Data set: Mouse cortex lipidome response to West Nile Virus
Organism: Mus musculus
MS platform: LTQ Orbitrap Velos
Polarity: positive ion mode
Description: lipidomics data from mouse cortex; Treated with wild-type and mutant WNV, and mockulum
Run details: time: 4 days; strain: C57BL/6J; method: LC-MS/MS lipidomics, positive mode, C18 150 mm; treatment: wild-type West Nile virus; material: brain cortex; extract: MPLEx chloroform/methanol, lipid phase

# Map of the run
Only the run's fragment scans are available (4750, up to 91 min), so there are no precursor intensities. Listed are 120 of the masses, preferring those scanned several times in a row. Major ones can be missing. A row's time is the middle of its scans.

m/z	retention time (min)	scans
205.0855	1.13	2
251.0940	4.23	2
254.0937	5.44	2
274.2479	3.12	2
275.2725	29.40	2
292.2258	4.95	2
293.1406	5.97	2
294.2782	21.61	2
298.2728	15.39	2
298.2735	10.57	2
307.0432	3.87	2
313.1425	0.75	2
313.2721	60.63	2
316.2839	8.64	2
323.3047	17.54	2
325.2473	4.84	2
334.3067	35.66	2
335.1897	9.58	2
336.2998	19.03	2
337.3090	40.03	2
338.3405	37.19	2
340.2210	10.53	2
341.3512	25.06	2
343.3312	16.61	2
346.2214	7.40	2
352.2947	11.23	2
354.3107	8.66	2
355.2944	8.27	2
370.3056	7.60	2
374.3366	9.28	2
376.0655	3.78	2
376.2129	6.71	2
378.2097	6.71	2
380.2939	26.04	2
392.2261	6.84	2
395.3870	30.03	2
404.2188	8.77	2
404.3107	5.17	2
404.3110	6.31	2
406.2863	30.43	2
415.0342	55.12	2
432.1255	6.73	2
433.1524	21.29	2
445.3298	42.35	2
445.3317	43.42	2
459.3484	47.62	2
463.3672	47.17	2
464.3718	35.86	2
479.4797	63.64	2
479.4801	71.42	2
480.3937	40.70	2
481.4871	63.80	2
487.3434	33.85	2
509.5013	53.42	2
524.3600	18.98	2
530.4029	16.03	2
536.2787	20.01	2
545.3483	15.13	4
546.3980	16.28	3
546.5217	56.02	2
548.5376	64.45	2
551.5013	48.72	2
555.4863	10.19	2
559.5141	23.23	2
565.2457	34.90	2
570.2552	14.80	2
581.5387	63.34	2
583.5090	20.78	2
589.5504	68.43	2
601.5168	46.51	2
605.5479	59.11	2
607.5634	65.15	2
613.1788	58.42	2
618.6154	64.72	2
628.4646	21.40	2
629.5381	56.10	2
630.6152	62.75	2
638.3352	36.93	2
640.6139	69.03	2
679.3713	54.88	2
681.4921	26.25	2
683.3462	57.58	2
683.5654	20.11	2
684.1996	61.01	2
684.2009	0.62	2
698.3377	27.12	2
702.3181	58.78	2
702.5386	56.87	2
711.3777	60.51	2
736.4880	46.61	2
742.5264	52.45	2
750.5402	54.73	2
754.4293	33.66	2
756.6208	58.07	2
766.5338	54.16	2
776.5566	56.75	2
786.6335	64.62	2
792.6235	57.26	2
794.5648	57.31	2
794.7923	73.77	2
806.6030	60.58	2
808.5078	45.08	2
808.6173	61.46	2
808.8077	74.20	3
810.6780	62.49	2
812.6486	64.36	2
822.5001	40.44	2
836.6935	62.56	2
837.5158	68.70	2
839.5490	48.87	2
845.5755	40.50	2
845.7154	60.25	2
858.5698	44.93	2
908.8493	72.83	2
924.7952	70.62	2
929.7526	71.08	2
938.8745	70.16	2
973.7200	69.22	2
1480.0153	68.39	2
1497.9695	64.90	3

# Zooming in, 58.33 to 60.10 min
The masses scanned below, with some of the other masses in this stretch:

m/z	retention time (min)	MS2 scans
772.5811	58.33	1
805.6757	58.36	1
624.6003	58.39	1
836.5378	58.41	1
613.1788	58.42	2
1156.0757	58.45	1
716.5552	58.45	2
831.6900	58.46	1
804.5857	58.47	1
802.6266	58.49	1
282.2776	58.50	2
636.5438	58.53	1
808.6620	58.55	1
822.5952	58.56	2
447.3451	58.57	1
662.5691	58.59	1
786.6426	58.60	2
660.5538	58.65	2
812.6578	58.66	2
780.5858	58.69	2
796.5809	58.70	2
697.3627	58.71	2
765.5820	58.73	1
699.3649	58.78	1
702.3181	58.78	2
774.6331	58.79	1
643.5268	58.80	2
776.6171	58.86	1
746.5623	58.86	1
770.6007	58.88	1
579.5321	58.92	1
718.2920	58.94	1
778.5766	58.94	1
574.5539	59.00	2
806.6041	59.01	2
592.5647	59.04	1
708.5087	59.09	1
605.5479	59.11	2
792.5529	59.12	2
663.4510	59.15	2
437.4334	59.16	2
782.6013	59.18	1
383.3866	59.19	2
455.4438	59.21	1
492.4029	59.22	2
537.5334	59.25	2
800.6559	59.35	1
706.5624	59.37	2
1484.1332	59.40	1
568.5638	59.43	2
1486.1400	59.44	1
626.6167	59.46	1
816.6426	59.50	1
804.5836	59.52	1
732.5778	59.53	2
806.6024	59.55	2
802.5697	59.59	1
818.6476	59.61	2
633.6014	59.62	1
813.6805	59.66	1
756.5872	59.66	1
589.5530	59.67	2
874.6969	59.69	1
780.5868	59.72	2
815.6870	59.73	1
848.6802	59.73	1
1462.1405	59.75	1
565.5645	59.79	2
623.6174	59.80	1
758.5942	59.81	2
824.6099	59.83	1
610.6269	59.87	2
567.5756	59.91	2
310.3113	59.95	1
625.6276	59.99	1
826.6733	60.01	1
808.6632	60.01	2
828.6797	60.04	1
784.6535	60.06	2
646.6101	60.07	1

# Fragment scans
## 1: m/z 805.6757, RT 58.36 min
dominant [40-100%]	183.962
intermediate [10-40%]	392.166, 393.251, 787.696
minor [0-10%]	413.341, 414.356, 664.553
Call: Ion formula probably C45H94N2O7P+. A better scan would help confirm this.

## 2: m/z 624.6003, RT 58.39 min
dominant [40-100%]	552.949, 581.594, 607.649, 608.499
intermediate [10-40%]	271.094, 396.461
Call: Reads as inorganic or metal-containing ion.

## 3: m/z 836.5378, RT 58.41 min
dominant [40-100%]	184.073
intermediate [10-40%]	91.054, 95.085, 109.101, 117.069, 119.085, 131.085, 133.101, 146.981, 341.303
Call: Likely formula C46H78NO10P ([M+H]+, ion C46H79NO10P+).
Peak formulas, by exact mass:
341.303 C21H41O3+
184.073 C5H15NO4P+
133.101 C10H13+
131.085 C10H11+
119.085 C9H11+
117.069 C9H9+
109.101 C8H13+
95.085 C7H11+
91.054 C7H7+

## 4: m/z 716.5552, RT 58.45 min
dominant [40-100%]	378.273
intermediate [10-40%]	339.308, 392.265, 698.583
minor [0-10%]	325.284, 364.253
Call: Composition C40H79NO7P+; not identified further. A better scan would help confirm this.

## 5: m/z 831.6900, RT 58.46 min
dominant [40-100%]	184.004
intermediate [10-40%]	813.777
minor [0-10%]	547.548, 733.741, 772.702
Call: Tentatively the lipid SM 42:1;O3 (C47H95N2O7P, [M+H]+). A better scan would help confirm this.
Peak formulas, by exact mass:
184.004 C6H5N2O3P+•

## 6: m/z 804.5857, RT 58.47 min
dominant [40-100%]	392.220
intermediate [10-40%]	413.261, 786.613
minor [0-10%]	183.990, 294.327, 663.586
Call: Ion formula probably C47H83NO7P+. A better scan would help confirm this.

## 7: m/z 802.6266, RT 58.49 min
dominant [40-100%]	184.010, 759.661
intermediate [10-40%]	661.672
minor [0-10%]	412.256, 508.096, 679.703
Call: Ion formula probably C45H89NO8P+. A better scan would help confirm this.

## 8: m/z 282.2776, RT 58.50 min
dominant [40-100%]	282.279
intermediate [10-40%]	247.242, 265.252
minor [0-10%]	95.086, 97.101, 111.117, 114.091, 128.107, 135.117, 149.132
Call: Tentatively the lipid FA 18:1 amide (C18H35NO, [M+H]+).
Peak formulas, by exact mass:
282.279 C18H36NO+ (precursor)
265.252 C18H33O+ (loss of NH3)
247.242 C18H31+ (loss of H2O + NH3)
149.132 C11H17+
135.117 C10H15+
128.107 C7H14NO+
114.091 C6H12NO+
111.117 C8H15+
97.101 C7H13+
95.086 C7H11+

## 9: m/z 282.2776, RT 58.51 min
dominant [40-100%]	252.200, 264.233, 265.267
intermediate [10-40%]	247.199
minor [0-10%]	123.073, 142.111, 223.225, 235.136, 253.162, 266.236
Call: Ion formula probably C18H36NO+. Some main peaks are unassigned, so the spectrum may be mixed.

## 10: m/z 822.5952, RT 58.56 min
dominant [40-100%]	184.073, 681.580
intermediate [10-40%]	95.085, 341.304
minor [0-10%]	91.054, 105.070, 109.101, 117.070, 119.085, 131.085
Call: Ion formula probably C47H85NO8P+.
Peak formulas, by exact mass:
681.580 C45H77O4+
341.304 C21H41O3+
184.073 C5H15NO4P+
131.085 C10H11+
119.085 C9H11+
117.070 C9H9+
109.101 C8H13+
105.070 C8H9+
95.085 C7H11+
91.054 C7H7+

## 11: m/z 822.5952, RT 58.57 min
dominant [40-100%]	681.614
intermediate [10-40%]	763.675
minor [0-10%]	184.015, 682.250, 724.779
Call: Ion formula probably C47H85NO8P+. A better scan would help confirm this.
Peak formulas, by exact mass:
681.614 C46H81O3+
184.015 C7H7NO3P+

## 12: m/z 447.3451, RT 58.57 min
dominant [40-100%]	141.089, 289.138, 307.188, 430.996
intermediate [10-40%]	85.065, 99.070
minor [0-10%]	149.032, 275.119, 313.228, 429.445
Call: Ion formula probably C28H47O4+. Some main peaks are unassigned, so the spectrum may be mixed.

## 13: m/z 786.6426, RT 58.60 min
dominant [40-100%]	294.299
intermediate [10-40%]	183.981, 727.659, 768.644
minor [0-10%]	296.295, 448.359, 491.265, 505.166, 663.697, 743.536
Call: Ion formula probably C45H88NO9+. Some main peaks are unassigned, so the spectrum may be mixed.

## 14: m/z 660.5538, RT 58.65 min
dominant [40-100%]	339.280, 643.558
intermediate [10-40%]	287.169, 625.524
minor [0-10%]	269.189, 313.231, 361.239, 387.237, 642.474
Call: Composition C41H74NO5+; not identified further. A better scan would help confirm this.

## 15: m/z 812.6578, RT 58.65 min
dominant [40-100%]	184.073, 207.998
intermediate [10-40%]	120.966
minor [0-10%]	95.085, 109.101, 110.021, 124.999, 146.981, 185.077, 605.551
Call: Low-mass fragments fit 109.101 C8H13+, 95.085 C7H11+.

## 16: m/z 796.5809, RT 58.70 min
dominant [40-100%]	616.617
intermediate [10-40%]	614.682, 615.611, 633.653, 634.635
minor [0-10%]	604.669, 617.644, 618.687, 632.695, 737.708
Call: Composition C45H83NO8P+; not identified further. A better scan would help confirm this.

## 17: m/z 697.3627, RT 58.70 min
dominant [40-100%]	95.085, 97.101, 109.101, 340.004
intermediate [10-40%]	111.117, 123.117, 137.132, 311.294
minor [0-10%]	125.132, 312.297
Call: Low-mass fragments fit 137.132 C10H17+, 125.132 C9H17+, 123.117 C9H15+, 111.117 C8H15+, 109.101 C8H13+, 97.101 C7H13+, 95.085 C7H11+.

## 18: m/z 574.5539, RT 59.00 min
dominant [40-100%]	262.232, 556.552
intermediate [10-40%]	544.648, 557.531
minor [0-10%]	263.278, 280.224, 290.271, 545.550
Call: Ion formula probably C38H72NO2+. A better scan would help confirm this. Some main peaks are unassigned, so the spectrum may be mixed.

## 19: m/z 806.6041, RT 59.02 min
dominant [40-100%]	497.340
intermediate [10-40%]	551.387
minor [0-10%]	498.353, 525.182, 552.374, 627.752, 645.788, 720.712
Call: Ion formula probably C47H85NO7P+.
Peak formulas, by exact mass:
551.387 C32H56O5P+
498.353 C24H53NO7P+
497.340 C28H50O5P+

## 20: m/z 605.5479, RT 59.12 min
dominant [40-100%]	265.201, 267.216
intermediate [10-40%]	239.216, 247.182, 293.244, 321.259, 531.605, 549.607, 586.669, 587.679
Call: Composition C39H73O4+; not identified further. A better scan would help confirm this.

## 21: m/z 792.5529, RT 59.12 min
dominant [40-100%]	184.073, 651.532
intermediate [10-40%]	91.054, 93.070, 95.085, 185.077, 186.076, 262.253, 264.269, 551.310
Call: Composition C45H79NO8P+; not identified further.
Peak formulas, by exact mass:
551.310 C30H48O7P+
264.269 C18H34N+
262.253 C18H32N+
184.073 C5H15NO4P+
95.085 C7H11+
93.070 C7H9+
91.054 C7H7+

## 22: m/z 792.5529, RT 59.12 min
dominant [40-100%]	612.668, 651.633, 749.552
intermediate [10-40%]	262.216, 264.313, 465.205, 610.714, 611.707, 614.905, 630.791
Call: Composition C45H79NO8P+; not identified further. A better scan would help confirm this.

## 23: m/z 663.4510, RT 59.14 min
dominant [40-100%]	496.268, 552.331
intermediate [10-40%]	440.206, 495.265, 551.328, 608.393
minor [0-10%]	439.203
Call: Likely Tris(2,4-di-tert-butylphenyl)phosphate, CC(C)(C)c1ccc(OP(=O)(Oc2ccc(C(C)(C)C)cc2C(C)(C)C)Oc2ccc(C(C)(C)C)cc2C(C)(C)C)c(C(C)(C)C)c1 (C42H63O4P, [M+H]+). Some main peaks are unassigned, so the spectrum may be mixed.

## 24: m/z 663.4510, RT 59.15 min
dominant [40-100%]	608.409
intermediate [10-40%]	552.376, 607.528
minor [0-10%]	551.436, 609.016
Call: Composition C42H64O4P+; not identified further. A better scan would help confirm this.

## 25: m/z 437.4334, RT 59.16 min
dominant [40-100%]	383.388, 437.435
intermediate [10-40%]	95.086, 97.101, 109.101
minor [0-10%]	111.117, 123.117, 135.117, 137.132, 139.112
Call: Ion formula probably C29H57O2+. This ion alone may not settle the call.
Peak formulas, by exact mass:
437.435 C29H57O2+ (precursor)
383.388 C25H51O2+ (loss of C4H6)
139.112 C9H15O+
137.132 C10H17+
135.117 C10H15+
123.117 C9H15+
111.117 C8H15+
109.101 C8H13+
97.101 C7H13+
95.086 C7H11+

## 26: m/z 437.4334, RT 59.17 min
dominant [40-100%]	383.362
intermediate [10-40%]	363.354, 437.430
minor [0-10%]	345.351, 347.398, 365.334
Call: Ion formula probably C29H57O2+. This ion alone may not settle the call. Some main peaks are unassigned, so the spectrum may be mixed.

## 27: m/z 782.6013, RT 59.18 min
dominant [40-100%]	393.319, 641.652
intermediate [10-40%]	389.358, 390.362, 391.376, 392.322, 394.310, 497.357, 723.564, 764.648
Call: Ion formula probably C45H85NO7P+. A better scan would help confirm this.

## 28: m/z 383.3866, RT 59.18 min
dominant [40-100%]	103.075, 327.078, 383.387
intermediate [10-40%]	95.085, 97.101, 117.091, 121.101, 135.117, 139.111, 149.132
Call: Likely formula C25H50O2 ([M+H]+, ion C25H51O2+). Class: Fatty Acyls.
Peak formulas, by exact mass:
383.387 C25H51O2+ (precursor)
149.132 C11H17+
139.111 C9H15O+
135.117 C10H15+
121.101 C9H13+
117.091 C6H13O2+
103.075 C5H11O2+
97.101 C7H13+
95.085 C7H11+
Candidates for C25H50O2 [M+H]+, with the chance of each:
Methyl tetracosanoate, CCCCCCCCCCCCCCCCCCCCCCCC(=O)OC (0.38)
none of these (0.62)

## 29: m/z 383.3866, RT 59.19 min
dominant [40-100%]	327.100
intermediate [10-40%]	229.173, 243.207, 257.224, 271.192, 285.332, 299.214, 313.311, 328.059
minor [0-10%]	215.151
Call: Ion formula probably C25H51O2+. Some main peaks are unassigned, so the spectrum may be mixed.

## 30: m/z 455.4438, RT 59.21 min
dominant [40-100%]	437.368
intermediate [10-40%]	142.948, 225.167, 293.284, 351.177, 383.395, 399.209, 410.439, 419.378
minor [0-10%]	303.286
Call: Ion formula probably C29H59O3+. A better scan would help confirm this.

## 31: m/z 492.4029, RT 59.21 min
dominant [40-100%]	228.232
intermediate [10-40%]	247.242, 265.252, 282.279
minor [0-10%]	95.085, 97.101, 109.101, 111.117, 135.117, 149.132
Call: Ion formula probably C30H54NO4+. A better scan would help confirm this.
Peak formulas, by exact mass:
282.279 C18H36NO+
265.252 C18H33O+
247.242 C18H31+
228.232 C14H30NO+

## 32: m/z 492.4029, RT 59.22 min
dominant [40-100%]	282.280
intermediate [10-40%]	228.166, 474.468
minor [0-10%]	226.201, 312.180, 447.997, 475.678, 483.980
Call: Ion formula probably C30H54NO4+.
Peak formulas, by exact mass:
282.280 C18H36NO+
Candidates for C30H53NO4 [M+H]+, with the chance of each:
CCCCCCCCCCCCCCC(O)C(O)C(CO)NC(=O)CCCCCc1ccccc1 (in silico) (0.13)
none of these (0.87)

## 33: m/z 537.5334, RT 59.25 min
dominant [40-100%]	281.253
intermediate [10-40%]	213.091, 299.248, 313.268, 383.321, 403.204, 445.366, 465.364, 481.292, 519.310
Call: Composition C34H69N2O2+; not identified further. A better scan would help confirm this.

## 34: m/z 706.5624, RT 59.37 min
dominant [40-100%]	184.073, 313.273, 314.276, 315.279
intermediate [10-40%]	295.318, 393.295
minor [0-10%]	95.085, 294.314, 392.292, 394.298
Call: Ion formula probably C39H79NO7P+. The selected precursor is its M+2 isotope peak.

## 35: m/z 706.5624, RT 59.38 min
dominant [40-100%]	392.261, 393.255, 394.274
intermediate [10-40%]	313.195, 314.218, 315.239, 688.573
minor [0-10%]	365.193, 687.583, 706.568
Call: Ion formula probably C39H79NO7P+. The selected precursor is its M+2 isotope peak.

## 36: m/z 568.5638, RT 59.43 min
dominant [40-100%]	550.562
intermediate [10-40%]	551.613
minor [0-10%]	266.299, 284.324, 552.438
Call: Composition C36H74NO3+; not identified further. Some main peaks are unassigned, so the spectrum may be mixed.

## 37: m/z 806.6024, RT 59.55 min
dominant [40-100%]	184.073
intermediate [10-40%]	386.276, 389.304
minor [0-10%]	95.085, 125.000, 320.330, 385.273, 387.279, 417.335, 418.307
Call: Ion formula probably C47H85NO7P+.
Peak formulas, by exact mass:
418.307 C22H45NO4P+
417.335 C27H45O3+
389.304 C25H41O3+
184.073 C5H15NO4P+

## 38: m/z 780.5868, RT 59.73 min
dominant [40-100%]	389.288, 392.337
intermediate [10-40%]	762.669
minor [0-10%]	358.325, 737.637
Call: Ion formula probably C45H83NO7P+.

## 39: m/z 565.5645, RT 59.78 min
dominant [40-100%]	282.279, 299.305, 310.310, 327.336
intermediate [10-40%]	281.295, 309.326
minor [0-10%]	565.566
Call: [M+H]+ of C36H72N2O2; probably N-[2-(hexadecanoylamino)ethyl]octadecanamide, CCCCCCCCCCCCCCCCCC(=O)NCCNC(=O)CCCCCCCCCCCCCCC or a near isomer. Class: Fatty Acyls.
Peak formulas, by exact mass:
565.566 C36H73N2O2+ (precursor)
327.336 C20H43N2O+
310.310 C20H40NO+
309.326 C20H41N2+
299.305 C18H39N2O+
282.279 C18H36NO+
281.295 C18H37N2+

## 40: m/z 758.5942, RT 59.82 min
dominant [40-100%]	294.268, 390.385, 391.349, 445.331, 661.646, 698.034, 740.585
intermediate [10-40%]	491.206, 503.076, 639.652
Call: Ion formula probably C43H83NO7P+. The selected precursor is its M+2 isotope peak.

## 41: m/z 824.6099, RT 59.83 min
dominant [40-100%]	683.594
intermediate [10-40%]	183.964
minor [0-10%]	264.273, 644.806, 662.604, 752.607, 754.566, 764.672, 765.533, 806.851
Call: Level 3: PE 42:4 | C47H86NO8P | [M+H]+. Sum composition; the individual chains are not resolved.
Peak formulas, by exact mass:
683.594 C45H79O4+
183.964 C2H3NO7P+

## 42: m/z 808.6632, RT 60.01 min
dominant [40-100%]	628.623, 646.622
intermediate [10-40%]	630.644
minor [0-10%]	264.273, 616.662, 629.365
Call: Likely formula C48H89NO8 ([M+H]+, ion C48H90NO8+). Class: Sphingolipids. A better scan would help confirm this.
Peak formulas, by exact mass:
628.623 C39H82NO4+

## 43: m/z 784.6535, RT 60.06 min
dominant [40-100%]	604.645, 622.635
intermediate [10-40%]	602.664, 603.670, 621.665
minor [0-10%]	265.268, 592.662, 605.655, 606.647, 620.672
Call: Ion formula probably C46H88NO8+. The selected precursor is its M+2 isotope peak.

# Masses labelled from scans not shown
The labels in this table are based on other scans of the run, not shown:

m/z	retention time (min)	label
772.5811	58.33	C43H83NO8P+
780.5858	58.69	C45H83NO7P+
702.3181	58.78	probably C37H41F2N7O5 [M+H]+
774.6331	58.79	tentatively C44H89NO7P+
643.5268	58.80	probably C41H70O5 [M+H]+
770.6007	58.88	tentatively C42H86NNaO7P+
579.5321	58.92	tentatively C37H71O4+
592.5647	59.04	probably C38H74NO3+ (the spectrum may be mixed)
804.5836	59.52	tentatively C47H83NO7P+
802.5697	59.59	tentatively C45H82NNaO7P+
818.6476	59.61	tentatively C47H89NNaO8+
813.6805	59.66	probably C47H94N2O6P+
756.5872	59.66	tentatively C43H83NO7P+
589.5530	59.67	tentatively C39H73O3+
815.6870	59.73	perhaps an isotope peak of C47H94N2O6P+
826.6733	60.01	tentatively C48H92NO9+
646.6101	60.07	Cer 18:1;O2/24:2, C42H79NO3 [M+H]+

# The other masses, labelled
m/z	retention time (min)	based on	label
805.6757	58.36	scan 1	tentatively C45H94N2O7P+
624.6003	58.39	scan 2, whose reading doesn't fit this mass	unknown
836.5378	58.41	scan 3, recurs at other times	probably C46H78NO10P [M+H]+ (perhaps background, or a peak's tail)
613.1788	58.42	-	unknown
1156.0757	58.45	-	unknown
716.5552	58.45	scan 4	probably C40H79NO7P+
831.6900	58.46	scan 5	tentatively SM 42:1;O3, C47H95N2O7P [M+H]+
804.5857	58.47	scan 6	tentatively C47H83NO7P+
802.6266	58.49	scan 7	tentatively C45H89NO8P+
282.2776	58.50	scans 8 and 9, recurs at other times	tentatively FA 18:1 amide, C18H35NO [M+H]+, usually a lab contaminant (perhaps background, or a peak's tail)
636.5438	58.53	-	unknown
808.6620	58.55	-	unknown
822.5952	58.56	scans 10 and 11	tentatively C47H85NO8P+
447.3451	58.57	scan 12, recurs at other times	tentatively C28H47O4+ (the spectrum may be mixed) (perhaps background, or a peak's tail)
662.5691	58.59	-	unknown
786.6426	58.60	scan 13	tentatively C45H88NO9+ (the spectrum may be mixed)
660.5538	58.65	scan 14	probably C41H74NO5+
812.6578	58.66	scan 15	unknown
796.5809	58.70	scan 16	probably C45H83NO8P+
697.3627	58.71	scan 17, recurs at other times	unknown (perhaps background, or a peak's tail)
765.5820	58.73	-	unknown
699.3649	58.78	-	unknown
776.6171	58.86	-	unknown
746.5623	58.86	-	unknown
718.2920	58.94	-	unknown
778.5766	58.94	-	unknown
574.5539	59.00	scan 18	tentatively C38H72NO2+ (the spectrum may be mixed)
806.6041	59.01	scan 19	tentatively C47H85NO7P+
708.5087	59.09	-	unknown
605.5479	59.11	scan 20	probably C39H73O4+
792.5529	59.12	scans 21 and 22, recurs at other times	C45H79NO8P+ (perhaps background, or a peak's tail)
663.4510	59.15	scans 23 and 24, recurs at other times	likely Tris(2,4-di-tert-butylphenyl)phosphate, C42H63O4P [M+H]+ (the spectrum may be mixed), usually a lab contaminant (perhaps background, or a peak's tail)
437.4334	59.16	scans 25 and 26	tentatively C29H57O2+
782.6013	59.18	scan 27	tentatively C45H85NO7P+
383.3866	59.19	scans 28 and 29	probably C25H50O2 [M+H]+
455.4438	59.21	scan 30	tentatively C29H59O3+
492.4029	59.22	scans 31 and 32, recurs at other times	tentatively C30H54NO4+ (perhaps background, or a peak's tail)
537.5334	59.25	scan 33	probably C34H69N2O2+
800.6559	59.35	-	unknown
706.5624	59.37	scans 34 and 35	perhaps an isotope peak of C39H79NO7P+
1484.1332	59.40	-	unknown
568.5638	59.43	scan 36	probably C36H74NO3+ (the spectrum may be mixed)
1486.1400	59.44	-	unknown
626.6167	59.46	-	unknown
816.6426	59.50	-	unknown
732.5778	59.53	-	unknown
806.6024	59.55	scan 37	tentatively C47H85NO7P+
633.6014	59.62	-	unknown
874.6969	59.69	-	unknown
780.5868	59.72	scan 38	tentatively C45H83NO7P+
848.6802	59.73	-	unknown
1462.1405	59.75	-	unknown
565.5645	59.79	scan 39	likely N-[2-(hexadecanoylamino)ethyl]octadecanamide or an isomer, C36H72N2O2 [M+H]+, usually a lab contaminant
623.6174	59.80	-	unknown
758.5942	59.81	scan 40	perhaps an isotope peak of C43H83NO7P+
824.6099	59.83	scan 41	PE 42:4, C47H86NO8P [M+H]+
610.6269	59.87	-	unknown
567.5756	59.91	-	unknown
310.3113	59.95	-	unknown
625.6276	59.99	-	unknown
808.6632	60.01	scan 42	probably C48H89NO8 [M+H]+
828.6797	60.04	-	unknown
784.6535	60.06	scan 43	perhaps an isotope peak of C46H88NO8+